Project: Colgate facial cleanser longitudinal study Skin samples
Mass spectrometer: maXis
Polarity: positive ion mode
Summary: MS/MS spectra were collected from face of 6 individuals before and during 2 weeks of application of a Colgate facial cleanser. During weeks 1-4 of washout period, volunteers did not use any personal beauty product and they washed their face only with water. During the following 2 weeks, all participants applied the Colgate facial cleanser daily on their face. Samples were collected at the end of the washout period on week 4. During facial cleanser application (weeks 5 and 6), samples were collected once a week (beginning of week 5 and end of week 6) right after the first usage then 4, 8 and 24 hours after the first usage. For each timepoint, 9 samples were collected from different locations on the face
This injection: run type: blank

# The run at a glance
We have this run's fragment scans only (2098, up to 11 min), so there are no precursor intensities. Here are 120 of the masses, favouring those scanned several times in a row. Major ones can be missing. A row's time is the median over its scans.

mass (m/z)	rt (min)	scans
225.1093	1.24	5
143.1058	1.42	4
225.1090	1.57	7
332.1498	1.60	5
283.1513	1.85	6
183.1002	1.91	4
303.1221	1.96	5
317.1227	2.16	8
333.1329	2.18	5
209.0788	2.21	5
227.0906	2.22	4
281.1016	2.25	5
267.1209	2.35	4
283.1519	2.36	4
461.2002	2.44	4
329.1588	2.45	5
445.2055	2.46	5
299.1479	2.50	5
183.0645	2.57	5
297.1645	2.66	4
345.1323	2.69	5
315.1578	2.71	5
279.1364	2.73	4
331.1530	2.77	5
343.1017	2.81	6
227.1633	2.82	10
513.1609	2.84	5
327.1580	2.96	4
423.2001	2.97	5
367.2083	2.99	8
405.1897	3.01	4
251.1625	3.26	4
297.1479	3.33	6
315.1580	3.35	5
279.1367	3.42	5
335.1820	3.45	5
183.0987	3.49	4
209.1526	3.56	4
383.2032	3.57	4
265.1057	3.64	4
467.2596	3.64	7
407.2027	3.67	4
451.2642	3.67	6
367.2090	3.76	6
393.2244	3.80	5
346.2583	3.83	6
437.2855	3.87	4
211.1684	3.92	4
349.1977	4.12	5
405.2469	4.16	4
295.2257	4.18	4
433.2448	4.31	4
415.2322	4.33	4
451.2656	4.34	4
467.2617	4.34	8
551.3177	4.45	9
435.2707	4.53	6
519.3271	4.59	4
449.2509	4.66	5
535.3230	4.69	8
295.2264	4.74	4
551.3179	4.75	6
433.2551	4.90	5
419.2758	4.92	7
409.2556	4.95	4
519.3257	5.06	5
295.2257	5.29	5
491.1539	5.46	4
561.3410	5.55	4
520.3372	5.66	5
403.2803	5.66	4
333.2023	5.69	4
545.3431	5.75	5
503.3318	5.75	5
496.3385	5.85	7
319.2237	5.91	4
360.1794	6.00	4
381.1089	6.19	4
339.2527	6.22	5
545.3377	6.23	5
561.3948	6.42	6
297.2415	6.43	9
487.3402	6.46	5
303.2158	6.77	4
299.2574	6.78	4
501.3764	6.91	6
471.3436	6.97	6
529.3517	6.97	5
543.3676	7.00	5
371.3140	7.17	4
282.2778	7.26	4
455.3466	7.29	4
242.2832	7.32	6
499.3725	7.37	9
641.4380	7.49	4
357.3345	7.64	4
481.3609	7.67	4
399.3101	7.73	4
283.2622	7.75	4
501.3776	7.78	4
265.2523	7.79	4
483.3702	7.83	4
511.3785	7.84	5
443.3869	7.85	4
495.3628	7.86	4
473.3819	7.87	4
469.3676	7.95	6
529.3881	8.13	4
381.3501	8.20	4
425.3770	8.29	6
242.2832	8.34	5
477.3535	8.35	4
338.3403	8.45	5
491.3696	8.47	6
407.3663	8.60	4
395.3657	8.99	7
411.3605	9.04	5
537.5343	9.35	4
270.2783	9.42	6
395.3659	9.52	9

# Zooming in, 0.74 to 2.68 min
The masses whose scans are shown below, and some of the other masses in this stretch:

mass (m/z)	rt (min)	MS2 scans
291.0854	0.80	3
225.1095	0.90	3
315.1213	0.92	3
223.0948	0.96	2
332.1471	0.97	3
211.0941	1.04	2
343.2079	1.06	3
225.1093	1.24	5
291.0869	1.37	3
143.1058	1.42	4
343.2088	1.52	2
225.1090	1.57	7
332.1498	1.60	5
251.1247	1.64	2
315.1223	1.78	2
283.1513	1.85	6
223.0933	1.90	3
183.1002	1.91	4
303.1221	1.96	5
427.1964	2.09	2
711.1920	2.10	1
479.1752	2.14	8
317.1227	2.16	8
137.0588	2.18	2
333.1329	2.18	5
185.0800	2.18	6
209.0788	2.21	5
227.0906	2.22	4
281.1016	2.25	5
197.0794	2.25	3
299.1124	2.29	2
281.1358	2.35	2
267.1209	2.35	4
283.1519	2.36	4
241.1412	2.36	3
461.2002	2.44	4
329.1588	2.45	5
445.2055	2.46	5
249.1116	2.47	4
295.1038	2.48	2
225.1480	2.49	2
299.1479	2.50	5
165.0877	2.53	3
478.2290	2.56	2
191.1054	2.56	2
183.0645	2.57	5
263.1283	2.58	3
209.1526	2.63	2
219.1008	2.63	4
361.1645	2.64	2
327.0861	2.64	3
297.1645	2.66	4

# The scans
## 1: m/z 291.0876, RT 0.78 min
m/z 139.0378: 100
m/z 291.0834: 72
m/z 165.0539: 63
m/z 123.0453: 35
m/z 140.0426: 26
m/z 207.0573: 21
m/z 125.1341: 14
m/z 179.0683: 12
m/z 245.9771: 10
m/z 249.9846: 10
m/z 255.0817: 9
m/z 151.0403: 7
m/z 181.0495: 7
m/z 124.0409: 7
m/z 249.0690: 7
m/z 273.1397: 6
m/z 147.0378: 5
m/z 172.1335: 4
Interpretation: C15H15O6+; most likely C15H14O6 as [M+H]+. No structure assigned. This scan alone may not settle the call.
Chance of each structure for C15H14O6 [M+H]+:
- epicatechin, Oc1cc(O)c2c(c1)OC(c1ccc(O)c(O)c1)C(O)C2 (0.10)
- 2-(2,3-dihydroxyphenyl)-3,4-dihydro-2H-chromene-3,5,7-triol, Oc1cc(O)c2c(c1)OC(c1cccc(O)c1O)C(O)C2 (0.06)
- O=C1C=CC(C2Oc3cc(O)cc(O)c3CC2O)CC1=O (0.04)
- none of these (0.80)
Fragment ions:
- 139.0378 C7H7O3+
- 165.0539 C9H9O3+
- 181.0495 C9H9O4+
- 291.0834 C15H15O6+ precursor

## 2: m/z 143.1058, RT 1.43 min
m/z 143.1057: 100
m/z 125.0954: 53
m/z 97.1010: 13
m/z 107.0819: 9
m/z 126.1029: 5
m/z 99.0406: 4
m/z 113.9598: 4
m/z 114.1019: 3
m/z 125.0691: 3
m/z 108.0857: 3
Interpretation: C8H15O2+; most likely C8H14O2 as [M+H]+. No structure assigned.
Chance of each structure for C8H14O2 [M+H]+:
- gamma-Octanolactone, CCCCC1CCC(=O)O1 (0.10)
- 3,6-Octanedione, CCC(=O)CCC(=O)CC (0.04)
- 6-methylheptane-2,5-dione, CC(=O)CCC(=O)C(C)C (0.04)
- 3-methylheptane-2,6-dione, CC(=O)CCC(C)C(C)=O (0.03)
- 2,5-Octanedione, CCCC(=O)CCC(C)=O (0.03)
- none of these (0.76)
Fragment ions:
- 97.1010 C7H13+ (CH2O2 lost)
- 125.0954 C8H13O+ (H2O lost)
- 143.1057 C8H15O2+ precursor

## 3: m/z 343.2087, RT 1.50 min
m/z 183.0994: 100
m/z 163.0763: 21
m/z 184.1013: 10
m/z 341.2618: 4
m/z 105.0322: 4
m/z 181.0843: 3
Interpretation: The ion is C16H32NaO6+.
Fragment ions:
- 163.0763 C10H11O2+
- 183.0994 C8H16NaO3+

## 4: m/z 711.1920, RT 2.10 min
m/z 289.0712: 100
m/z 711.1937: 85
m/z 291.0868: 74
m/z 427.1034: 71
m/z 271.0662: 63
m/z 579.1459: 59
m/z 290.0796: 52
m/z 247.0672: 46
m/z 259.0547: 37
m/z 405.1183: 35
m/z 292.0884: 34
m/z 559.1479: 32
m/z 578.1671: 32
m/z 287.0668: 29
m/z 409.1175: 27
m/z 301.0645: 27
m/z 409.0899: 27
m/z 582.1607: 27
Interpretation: Best ion formula, uncertain: C35H35O16+.
Fragment ions:
- 247.0672 C6H15O10+
- 271.0662 C8H15O10+
- 289.0712 C15H13O6+
- 291.0868 C15H15O6+
- 405.1183 C20H21O9+
- 409.0899 C22H17O8+
- 427.1034 C22H19O9+
- 559.1479 C27H27O13+
- 579.1459 C30H27O12+
- 711.1937 C35H35O16+ precursor

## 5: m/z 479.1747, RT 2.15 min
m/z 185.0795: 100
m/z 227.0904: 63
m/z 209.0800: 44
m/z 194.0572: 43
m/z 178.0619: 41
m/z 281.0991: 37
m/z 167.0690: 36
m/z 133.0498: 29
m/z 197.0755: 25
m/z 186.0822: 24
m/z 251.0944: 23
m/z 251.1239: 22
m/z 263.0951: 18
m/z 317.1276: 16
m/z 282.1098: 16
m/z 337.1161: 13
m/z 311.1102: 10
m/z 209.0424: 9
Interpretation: Likely Kelampayoside A, COc1cc(OC2OC(COC3OCC(O)(CO)C3O)C(O)C(O)C2O)cc(OC)c1OC or a close isomer (C20H30O13, [M+H]+). Class: Organooxygen compounds.
Chance of each structure for C20H30O13 [M+H]+:
- Kelampayoside A, COc1cc(OC2OC(COC3OCC(O)(CO)C3O)C(O)C(O)C2O)cc(OC)c1OC (0.23)
- COc1cc(OC2OC(COC3OCC(O)C(O)C3O)C(O)C(O)C2O)cc(OC)c1OC (0.03)
- none of these (0.74)
Fragment ions:
- 133.0498 C5H9O4+
- 167.0690 C9H11O3+
- 185.0795 C9H13O4+
- 209.0424 C10H9O5+
- 209.0800 C11H13O4+
- 227.0904 C11H15O5+
- 311.1102 C15H19O7+

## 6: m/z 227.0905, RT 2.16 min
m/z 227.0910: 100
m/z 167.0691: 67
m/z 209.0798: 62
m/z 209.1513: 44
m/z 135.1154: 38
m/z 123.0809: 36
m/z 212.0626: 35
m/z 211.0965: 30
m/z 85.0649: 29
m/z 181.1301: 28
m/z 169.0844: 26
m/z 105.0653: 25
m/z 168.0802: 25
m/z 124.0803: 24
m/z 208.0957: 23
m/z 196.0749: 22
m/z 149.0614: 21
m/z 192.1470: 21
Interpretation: Best ion formula, uncertain: C11H15O5+.

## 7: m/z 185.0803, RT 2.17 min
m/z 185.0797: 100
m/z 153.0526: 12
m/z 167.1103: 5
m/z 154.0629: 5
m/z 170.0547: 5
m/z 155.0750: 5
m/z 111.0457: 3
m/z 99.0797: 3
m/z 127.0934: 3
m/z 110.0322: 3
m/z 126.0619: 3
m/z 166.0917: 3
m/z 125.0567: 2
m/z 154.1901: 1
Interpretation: The ion is C9H13O4+. May be an in-source fragment.

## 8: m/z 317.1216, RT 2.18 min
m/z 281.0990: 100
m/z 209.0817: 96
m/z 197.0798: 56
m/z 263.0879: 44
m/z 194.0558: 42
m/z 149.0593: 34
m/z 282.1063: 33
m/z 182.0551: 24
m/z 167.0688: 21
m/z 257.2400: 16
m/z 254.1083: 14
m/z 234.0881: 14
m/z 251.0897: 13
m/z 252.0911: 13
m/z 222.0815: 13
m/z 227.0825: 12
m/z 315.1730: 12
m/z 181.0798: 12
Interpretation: Best ion formula, uncertain: C14H21O8+. May be an in-source fragment.

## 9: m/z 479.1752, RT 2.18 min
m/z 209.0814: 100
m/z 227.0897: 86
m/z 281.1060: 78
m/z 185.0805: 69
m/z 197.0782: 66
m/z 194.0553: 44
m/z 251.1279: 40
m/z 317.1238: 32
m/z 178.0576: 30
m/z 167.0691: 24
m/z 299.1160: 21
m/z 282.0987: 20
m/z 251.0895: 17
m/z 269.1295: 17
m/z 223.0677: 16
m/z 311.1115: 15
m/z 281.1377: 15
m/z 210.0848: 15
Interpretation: Likely Kelampayoside A, COc1cc(OC2OC(COC3OCC(O)(CO)C3O)C(O)C(O)C2O)cc(OC)c1OC or a close isomer (C20H30O13, [M+H]+).
Chance of each structure for C20H30O13 [M+H]+:
- Kelampayoside A, COc1cc(OC2OC(COC3OCC(O)(CO)C3O)C(O)C(O)C2O)cc(OC)c1OC (0.23)
- COc1cc(OC2OC(COC3OCC(O)C(O)C3O)C(O)C(O)C2O)cc(OC)c1OC (0.03)
- none of these (0.74)
Fragment ions:
- 167.0691 C9H11O3+
- 185.0805 C9H13O4+
- 209.0814 C11H13O4+
- 227.0897 C11H15O5+
- 251.0895 C13H15O5+
- 251.1279 C14H19O4+
- 281.1377 C15H21O5+
- 311.1115 C15H19O7+
- 317.1238 C14H21O8+

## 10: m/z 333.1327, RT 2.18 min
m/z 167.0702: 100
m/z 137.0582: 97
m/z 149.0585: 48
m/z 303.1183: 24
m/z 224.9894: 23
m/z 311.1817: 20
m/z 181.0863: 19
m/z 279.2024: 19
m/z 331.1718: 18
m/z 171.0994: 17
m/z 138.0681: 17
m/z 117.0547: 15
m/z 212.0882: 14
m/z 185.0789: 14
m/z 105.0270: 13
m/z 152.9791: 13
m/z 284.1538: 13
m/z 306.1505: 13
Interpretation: Best ion formula, uncertain: C18H21O6+.
Fragment ions:
- 117.0547 C5H9O3+
- 137.0582 C8H9O2+
- 149.0585 C9H9O2+
- 167.0702 C9H11O3+
- 181.0863 C10H13O3+

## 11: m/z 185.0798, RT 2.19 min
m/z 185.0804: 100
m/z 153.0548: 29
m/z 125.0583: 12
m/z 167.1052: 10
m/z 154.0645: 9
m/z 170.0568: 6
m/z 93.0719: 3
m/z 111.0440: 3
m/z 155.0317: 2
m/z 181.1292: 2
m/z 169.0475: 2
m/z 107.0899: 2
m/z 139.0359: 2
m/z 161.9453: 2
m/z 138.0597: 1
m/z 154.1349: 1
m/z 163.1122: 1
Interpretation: Likely 3,4,5-Trimethoxyphenol, COc1cc(O)cc(OC)c1OC or a close isomer (C9H12O4, [M+H]+). This scan alone may not settle the call.
Chance of each structure for C9H12O4 [M+H]+:
- 3,4,5-Trimethoxyphenol, COc1cc(O)cc(OC)c1OC (0.31)
- 2,4,5-trimethoxyphenol, COc1cc(OC)c(OC)cc1O (0.14)
- 2,3,5-trimethoxyphenol, COc1cc(O)c(OC)c(OC)c1 (0.04)
- 2,4,6-Trimethoxyphenol, COc1cc(OC)c(O)c(OC)c1 (0.04)
- none of these (0.47)
Fragment ions:
- 111.0440 C6H7O2+ (C3H6O2 lost)
- 125.0583 C7H9O2+ (C2H4O2 lost)
- 153.0548 C8H9O3+ (CH4O lost)
- 185.0804 C9H13O4+ precursor

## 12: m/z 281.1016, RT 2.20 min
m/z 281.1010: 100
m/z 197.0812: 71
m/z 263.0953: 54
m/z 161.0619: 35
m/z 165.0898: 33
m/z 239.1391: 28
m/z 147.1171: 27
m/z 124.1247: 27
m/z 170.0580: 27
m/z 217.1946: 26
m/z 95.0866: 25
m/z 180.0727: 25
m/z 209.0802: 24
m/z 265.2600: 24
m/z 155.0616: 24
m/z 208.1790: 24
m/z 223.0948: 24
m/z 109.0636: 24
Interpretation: Best ion formula, uncertain: C14H17O6+.

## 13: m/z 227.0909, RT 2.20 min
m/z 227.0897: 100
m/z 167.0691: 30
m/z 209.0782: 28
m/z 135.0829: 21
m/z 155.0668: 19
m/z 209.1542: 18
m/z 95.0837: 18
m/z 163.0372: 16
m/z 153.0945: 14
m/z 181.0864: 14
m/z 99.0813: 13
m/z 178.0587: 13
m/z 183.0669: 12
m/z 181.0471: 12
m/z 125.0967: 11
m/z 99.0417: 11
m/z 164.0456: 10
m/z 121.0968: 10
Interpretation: Best ion formula, uncertain: C11H15O5+.

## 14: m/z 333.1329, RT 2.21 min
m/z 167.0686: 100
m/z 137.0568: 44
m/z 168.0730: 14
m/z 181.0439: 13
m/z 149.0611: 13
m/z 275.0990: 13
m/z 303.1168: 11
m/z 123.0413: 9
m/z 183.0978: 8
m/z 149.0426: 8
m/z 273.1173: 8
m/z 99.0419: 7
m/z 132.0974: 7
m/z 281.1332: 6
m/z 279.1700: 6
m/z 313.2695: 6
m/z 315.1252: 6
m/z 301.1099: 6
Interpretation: Best ion formula, uncertain: C18H21O6+. This scan alone may not settle the call. Much of the strong signal is not assigned to this ion.

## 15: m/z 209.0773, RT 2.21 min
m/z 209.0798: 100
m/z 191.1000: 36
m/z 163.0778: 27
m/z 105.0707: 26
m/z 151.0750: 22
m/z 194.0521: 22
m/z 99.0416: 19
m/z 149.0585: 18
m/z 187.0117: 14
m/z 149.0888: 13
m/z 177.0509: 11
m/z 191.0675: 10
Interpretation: Best ion formula, uncertain: C9H14NaO4+. This scan alone may not settle the call.

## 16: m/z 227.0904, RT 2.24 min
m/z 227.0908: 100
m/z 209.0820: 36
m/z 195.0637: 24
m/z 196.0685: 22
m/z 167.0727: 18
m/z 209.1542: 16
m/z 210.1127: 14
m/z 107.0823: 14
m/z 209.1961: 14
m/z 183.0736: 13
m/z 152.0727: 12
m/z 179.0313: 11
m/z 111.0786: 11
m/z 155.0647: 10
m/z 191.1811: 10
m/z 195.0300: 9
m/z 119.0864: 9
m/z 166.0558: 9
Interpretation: Best ion formula, uncertain: C11H15O5+.

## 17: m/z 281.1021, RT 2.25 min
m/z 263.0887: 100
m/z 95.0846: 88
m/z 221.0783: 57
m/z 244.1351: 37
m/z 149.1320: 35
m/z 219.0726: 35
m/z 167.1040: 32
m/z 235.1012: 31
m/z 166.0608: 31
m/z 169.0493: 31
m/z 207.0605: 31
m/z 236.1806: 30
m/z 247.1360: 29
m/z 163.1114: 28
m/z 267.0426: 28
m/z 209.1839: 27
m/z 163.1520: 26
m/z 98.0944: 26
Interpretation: Best ion formula, uncertain: C14H17O6+. May be an in-source fragment.

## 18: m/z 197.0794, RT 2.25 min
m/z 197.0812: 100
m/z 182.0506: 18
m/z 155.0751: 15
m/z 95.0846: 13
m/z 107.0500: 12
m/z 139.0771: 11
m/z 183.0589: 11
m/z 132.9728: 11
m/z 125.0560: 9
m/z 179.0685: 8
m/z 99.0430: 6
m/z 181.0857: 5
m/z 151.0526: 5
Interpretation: Best ion formula, uncertain: C10H13O4+. This scan alone may not settle the call.

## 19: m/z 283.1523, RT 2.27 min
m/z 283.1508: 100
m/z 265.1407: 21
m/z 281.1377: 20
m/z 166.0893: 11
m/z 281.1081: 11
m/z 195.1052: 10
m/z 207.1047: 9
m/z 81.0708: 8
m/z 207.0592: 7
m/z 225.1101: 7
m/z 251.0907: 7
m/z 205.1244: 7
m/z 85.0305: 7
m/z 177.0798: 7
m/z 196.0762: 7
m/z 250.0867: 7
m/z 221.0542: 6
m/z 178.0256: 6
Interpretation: Losses from the precursor: H2O to 265.1407. Small ions: 81.0708 C6H9+.

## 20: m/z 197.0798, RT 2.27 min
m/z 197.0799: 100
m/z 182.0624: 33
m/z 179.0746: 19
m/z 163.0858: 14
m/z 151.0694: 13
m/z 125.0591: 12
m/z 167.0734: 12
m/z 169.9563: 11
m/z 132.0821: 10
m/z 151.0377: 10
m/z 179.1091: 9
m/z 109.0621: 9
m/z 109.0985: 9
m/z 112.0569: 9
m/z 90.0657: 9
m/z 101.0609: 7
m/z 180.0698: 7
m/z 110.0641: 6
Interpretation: The ion is C10H13O4+. This scan alone may not settle the call.

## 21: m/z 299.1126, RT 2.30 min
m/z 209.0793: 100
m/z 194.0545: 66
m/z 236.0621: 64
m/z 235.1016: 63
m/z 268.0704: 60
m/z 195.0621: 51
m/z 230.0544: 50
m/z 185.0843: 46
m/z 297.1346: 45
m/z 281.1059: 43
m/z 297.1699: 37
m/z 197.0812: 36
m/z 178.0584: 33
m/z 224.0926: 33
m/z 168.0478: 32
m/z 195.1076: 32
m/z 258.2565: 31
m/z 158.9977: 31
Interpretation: Losses from the precursor: CH5N to 268.0704.

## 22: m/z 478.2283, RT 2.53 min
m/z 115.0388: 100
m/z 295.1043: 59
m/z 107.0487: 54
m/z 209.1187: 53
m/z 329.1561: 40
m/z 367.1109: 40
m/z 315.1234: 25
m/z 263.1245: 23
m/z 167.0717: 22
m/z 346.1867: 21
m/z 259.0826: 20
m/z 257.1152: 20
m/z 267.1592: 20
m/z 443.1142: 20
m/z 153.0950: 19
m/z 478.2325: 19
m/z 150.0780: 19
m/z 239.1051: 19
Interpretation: The ion is C21H36NO11+.
Fragment ions:
- 107.0487 C7H7O+
- 115.0388 C5H7O3+
- 239.1051 C16H15O2+
- 257.1152 C16H17O3+
- 259.0826 C11H15O7+
- 267.1592 C15H23O4+
- 295.1043 C11H19O9+
- 315.1234 C18H19O5+
- 346.1867 C16H28NO7+
- 478.2325 C21H36NO11+ precursor

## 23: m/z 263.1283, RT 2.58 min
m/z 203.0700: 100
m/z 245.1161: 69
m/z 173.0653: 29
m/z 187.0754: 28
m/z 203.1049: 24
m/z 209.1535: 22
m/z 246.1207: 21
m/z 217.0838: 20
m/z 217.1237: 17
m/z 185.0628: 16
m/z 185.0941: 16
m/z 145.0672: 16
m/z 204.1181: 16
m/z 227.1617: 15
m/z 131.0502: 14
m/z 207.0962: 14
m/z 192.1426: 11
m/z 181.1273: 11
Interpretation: The ion is C15H19O4+.
Fragment ions:
- 131.0502 C9H7O+
- 187.0754 C12H11O2+ (C3H8O2 lost)
- 203.0700 C12H11O3+ (C3H8O lost)
- 203.1049 C13H15O2+ (C2H4O2 lost)
- 217.0838 C13H13O3+ (C2H6O lost)
- 217.1237 C14H17O2+ (CH2O2 lost)
- 245.1161 C15H17O3+ (H2O lost)

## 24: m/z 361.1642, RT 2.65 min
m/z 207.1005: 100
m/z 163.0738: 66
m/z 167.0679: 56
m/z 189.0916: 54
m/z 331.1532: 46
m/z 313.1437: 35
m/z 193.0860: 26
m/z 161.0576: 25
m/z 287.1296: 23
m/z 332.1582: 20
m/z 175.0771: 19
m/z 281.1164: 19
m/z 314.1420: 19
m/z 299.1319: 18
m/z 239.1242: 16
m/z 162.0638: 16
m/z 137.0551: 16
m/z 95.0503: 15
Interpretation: The ion is C20H25O6+.
Fragment ions:
- 95.0503 C6H7O+
- 163.0738 C10H11O2+
- 189.0916 C12H13O2+
- 193.0860 C11H13O3+
- 207.1005 C12H15O3+
- 281.1164 C18H17O3+
- 287.1296 C17H19O4+ (C3H6O2 lost)
- 313.1437 C19H21O4+ (CH4O2 lost)
- 331.1532 C19H23O5+ (CH2O lost)

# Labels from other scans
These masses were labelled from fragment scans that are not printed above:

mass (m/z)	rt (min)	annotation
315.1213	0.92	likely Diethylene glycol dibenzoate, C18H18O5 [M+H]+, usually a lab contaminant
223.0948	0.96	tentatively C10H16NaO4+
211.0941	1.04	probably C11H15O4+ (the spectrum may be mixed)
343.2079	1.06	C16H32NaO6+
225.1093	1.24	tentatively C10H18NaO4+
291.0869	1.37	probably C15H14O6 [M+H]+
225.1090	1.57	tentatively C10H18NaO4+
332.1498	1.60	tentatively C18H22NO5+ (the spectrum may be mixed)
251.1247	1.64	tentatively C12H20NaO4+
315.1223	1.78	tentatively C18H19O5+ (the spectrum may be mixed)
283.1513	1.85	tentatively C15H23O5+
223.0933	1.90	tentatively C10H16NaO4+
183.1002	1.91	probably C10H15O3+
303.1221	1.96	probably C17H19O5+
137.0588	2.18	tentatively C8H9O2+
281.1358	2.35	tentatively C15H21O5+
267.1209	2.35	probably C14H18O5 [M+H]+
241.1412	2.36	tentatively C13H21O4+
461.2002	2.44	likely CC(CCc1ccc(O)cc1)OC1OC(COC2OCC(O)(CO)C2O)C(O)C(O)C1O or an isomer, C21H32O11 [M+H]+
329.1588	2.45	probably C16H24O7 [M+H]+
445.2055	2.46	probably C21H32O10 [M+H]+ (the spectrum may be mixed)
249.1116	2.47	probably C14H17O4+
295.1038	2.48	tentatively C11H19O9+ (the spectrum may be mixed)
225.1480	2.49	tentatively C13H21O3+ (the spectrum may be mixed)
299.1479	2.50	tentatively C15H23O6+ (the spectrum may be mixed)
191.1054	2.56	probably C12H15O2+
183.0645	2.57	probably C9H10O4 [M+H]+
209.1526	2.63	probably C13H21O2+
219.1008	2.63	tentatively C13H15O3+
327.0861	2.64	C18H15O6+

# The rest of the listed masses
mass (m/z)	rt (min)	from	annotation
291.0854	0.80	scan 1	probably C15H14O6 [M+H]+
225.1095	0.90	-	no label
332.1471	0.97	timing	probably [M+NH4]+ of the molecule that gives 315.1213 (likely Diethylene glycol dibenzoate), usually a lab contaminant
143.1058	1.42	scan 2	probably C8H14O2 [M+H]+
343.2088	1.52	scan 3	C16H32NaO6+
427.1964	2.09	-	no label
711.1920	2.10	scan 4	tentatively C35H35O16+
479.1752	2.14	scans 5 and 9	likely Kelampayoside A or an isomer, C20H30O13 [M+H]+
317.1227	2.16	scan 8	tentatively C14H21O8+
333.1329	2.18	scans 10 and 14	tentatively C18H21O6+
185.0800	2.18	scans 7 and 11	likely 3,4,5-Trimethoxyphenol or an isomer, C9H12O4 [M+H]+
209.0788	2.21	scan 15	tentatively C9H14NaO4+
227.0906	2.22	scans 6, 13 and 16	tentatively C11H15O5+
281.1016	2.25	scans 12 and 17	tentatively C14H17O6+
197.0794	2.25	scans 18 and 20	tentatively C10H13O4+
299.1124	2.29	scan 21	no label
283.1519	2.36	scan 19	no label
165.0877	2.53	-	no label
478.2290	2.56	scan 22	C21H36NO11+
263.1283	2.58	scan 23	C15H19O4+
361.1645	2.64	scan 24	C20H25O6+
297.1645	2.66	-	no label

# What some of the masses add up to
- At 0.92 min, 2 masses probably come from one molecule, likely Diethylene glycol dibenzoate (C18H18O5), usually a lab contaminant: 315.1213 [M+H]+ and 332.1471 [M+NH4]+.